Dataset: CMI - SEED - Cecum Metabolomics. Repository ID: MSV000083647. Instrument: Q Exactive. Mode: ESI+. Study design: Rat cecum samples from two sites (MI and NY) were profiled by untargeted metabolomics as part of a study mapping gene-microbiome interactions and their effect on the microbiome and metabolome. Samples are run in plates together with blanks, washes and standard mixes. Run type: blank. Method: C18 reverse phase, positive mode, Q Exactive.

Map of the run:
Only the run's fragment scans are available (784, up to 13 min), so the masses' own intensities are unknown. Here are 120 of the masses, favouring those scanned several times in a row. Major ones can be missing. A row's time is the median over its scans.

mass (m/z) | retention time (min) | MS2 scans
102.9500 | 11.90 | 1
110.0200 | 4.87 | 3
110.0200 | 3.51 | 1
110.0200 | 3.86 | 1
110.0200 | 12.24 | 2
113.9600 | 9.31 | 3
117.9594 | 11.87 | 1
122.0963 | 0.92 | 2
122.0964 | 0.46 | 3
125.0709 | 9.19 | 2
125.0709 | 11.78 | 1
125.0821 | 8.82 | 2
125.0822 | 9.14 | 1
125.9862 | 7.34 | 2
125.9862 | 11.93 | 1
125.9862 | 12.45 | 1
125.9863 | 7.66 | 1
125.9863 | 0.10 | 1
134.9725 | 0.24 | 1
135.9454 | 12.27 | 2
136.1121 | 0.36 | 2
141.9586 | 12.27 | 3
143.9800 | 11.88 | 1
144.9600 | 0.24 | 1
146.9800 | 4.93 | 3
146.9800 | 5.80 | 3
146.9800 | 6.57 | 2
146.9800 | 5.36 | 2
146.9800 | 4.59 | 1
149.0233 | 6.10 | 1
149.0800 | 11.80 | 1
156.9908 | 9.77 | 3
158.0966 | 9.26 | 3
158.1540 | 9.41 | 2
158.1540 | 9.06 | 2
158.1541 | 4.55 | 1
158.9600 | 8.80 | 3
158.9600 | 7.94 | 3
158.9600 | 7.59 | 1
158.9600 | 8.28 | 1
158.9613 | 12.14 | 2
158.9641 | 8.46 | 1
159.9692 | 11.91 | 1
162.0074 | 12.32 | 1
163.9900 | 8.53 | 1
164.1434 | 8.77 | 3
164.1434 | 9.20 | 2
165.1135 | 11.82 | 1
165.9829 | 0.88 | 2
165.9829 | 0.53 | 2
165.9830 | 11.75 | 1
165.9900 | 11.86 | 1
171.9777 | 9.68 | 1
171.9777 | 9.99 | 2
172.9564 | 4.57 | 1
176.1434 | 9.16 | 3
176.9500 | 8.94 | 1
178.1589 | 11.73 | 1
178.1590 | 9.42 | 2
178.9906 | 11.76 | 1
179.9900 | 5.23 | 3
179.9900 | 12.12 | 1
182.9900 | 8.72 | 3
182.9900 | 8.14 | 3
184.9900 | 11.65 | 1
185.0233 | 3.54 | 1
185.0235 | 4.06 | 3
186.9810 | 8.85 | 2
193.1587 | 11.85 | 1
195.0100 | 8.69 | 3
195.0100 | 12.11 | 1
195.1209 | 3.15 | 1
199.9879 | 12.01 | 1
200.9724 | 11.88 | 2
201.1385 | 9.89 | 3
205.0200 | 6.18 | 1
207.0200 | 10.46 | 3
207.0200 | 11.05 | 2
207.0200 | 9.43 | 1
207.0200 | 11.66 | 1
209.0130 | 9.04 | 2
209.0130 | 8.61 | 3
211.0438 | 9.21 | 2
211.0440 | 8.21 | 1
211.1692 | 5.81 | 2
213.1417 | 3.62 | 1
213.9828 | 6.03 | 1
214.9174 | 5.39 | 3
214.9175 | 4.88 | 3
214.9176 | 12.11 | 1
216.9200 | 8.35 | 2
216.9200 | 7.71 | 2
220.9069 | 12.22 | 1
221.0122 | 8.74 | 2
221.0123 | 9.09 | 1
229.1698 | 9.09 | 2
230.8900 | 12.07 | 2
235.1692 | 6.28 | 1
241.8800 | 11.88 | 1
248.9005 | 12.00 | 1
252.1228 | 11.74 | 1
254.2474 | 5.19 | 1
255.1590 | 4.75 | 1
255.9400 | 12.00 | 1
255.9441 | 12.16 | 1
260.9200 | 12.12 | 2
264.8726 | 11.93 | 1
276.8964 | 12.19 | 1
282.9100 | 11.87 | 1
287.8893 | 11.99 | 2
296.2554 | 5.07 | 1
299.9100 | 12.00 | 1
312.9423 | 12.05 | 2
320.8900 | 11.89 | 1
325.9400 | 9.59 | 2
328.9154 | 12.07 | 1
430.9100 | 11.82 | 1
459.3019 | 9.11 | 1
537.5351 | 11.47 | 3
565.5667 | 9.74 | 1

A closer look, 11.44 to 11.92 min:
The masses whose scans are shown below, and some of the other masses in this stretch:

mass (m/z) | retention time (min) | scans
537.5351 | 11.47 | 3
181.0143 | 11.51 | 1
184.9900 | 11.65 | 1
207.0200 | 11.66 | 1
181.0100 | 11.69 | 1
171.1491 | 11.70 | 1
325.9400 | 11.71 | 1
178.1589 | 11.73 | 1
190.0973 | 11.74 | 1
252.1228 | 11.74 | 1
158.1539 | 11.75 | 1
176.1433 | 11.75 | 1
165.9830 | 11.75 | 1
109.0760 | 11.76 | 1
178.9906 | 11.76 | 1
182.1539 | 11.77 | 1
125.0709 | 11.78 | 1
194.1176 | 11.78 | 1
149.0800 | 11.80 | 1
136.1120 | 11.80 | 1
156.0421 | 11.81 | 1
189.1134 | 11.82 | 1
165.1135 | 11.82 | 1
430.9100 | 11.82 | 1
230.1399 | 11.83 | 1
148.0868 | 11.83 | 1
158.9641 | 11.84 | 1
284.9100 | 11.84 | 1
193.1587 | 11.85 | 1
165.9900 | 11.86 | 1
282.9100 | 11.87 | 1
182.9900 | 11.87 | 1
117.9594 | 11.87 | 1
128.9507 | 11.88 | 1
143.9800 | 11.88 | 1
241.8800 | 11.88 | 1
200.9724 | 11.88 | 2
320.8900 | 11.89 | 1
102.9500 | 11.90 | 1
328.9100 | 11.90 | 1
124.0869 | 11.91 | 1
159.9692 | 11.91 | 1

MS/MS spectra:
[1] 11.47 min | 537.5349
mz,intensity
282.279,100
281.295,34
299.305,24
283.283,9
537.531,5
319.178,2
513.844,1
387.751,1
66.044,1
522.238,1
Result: Tentatively N-[2-(hexadecanoylamino)ethyl]hexadecanamide, CCCCCCCCCCCCCCCC(=O)NCCNC(=O)CCCCCCCCCCCCCCC or a related isomer (C34H68N2O2, [M+H]+). (p = 0.68). Class: Fatty Acyls.
Peak assignments: m/z 537.531 precursor; m/z 299.305 C18H39N2O+; m/z 282.279 C18H36NO+; m/z 281.295 C18H37N2+

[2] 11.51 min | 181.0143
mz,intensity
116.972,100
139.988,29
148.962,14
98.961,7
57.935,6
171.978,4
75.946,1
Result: Likely inorganic or metal-containing ion. (p = 0.80)

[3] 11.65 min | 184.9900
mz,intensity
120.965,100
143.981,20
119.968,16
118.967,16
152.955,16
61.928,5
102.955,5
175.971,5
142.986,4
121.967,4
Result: Likely inorganic or metal-containing ion. (p = 0.80)

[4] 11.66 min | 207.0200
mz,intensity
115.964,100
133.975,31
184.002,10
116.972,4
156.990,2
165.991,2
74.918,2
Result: Likely inorganic or metal-containing ion. This scan alone may not settle the call. (p = 0.78)

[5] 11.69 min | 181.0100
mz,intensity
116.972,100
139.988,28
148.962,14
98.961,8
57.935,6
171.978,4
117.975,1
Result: Likely inorganic or metal-containing ion. (p = 0.80)

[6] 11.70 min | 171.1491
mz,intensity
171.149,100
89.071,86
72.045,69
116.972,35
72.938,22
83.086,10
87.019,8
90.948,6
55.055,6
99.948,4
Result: Tentatively 3-Cyclohexyl-1,1-dimethylurea, CN(C)C(=O)NC1CCCCC1 (C9H18N2O, [M+H]+). (p = 0.58).
Peak assignments: m/z 171.149 precursor; m/z 89.071 C3H9N2O+; m/z 83.086 C6H11+; m/z 72.045 C3H6NO+; m/z 55.055 C4H7+
Chance of each structure for C9H18N2O [M+H]+: 0.58 3-Cyclohexyl-1,1-dimethylurea, CN(C)C(=O)NC1CCCCC1; 0.42 other

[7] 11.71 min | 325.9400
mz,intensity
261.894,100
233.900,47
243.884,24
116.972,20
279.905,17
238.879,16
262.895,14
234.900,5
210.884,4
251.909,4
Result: Likely inorganic or metal-containing ion. (p = 0.80)

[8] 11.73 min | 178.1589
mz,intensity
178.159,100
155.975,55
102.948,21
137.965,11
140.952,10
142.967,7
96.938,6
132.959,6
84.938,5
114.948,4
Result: The ion is C12H20N+. This scan alone may not settle the call.

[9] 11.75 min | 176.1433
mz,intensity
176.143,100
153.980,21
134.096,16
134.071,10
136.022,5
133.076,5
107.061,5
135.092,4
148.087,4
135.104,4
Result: The ion is C12H18N+. This scan alone may not settle the call.

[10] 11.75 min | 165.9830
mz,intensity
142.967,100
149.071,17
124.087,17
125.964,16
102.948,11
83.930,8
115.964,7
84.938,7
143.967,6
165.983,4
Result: Likely inorganic or metal-containing ion. This scan alone may not settle the call. (p = 0.78)

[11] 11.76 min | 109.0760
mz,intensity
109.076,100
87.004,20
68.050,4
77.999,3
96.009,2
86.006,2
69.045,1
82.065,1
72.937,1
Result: Likely formula C6H8N2 ([M+H]+, ion C6H9N2+).

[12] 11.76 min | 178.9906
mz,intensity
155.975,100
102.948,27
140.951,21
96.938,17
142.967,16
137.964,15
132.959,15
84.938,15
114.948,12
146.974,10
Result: Likely inorganic or metal-containing ion. (p = 0.80)

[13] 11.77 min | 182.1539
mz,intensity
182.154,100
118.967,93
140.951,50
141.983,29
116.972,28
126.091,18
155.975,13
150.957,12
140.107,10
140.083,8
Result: Likely inorganic or metal-containing ion. This scan alone may not settle the call. (p = 0.78)

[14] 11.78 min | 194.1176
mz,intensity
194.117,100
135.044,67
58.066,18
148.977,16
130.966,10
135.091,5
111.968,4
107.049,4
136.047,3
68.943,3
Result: Likely formula C11H15NO2 ([M+H]+, ion C11H16NO2+). This scan alone may not settle the call. (p = 0.81).
Peak assignments: m/z 194.117 precursor; m/z 135.044 C8H7O2+; m/z 107.049 C7H7O+; m/z 58.066 C3H8N+
Chance of each structure for C11H15NO2 [M+H]+: 0.29 Butyl 4-aminobenzoate, CCCCOC(=O)c1ccc(N)cc1; 0.04 pentyl pyridine-4-carboxylate, CCCCCOC(=O)c1ccncc1; 0.67 other

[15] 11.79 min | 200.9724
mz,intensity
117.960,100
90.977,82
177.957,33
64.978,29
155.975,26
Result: Likely inorganic or metal-containing ion. (p = 0.80)

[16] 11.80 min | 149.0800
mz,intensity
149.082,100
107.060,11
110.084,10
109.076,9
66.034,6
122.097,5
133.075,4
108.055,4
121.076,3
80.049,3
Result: No formula scored well. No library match.

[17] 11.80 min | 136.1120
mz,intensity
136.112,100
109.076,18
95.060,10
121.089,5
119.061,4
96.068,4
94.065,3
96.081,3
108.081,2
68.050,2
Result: The ion is C9H14N+.

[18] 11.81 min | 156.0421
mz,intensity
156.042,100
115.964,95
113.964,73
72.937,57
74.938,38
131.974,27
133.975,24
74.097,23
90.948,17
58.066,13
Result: Likely inorganic or metal-containing ion. This scan alone may not settle the call. (p = 0.78)

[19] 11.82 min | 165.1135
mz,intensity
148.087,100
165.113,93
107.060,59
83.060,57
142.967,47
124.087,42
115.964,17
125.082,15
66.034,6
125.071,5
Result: Ion formula probably C8H13N4+. (p = 0.80).
Peak assignments: m/z 165.113 precursor; m/z 148.087 C8H10N3+; m/z 125.082 C5H9N4+; m/z 124.087 C6H10N3+; m/z 107.060 C6H7N2+; m/z 83.060 C4H7N2+; m/z 66.034 C4H4N+

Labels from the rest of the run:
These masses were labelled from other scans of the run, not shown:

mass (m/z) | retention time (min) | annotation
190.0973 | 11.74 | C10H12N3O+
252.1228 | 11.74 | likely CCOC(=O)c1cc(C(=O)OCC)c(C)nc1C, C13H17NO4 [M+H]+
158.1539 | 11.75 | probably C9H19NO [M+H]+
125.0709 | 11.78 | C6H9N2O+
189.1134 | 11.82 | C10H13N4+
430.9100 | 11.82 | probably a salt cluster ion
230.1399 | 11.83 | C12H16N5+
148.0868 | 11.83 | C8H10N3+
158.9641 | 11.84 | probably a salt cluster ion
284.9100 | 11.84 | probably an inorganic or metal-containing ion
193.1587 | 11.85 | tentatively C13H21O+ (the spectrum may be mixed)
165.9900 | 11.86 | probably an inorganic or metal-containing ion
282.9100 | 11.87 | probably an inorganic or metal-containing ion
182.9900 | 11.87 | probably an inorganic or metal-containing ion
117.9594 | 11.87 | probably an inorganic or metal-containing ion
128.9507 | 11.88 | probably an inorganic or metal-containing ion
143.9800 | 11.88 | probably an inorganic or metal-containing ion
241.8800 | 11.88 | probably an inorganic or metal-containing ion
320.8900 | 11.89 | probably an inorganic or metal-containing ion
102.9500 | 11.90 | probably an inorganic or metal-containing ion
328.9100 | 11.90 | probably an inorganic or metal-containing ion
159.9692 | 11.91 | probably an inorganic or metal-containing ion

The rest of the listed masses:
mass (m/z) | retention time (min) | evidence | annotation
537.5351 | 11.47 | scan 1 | tentatively N-[2-(hexadecanoylamino)ethyl]hexadecanamide or an isomer, C34H68N2O2 [M+H]+, usually a lab contaminant
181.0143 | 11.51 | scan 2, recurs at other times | probably an inorganic or metal-containing ion (perhaps background, or a peak's tail)
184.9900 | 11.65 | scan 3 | probably an inorganic or metal-containing ion
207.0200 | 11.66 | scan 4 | probably an inorganic or metal-containing ion
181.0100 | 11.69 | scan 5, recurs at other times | probably an inorganic or metal-containing ion (perhaps background, or a peak's tail)
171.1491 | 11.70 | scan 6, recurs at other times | tentatively 3-Cyclohexyl-1,1-dimethylurea, C9H18N2O [M+H]+ (perhaps background, or a peak's tail)
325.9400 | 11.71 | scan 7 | probably an inorganic or metal-containing ion
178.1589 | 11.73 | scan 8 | probably C12H20N+
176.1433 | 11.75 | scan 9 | probably C12H18N+
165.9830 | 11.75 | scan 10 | probably an inorganic or metal-containing ion
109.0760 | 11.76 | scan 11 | probably C6H8N2 [M+H]+
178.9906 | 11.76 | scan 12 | probably an inorganic or metal-containing ion
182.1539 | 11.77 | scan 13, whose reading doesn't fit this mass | unknown
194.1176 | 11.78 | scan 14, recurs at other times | probably C11H15NO2 [M+H]+ (perhaps background, or a peak's tail)
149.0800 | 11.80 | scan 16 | unknown
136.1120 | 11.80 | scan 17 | probably C9H14N+
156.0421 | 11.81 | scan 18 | probably an inorganic or metal-containing ion
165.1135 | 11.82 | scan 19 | tentatively C8H13N4+
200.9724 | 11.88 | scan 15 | probably an inorganic or metal-containing ion
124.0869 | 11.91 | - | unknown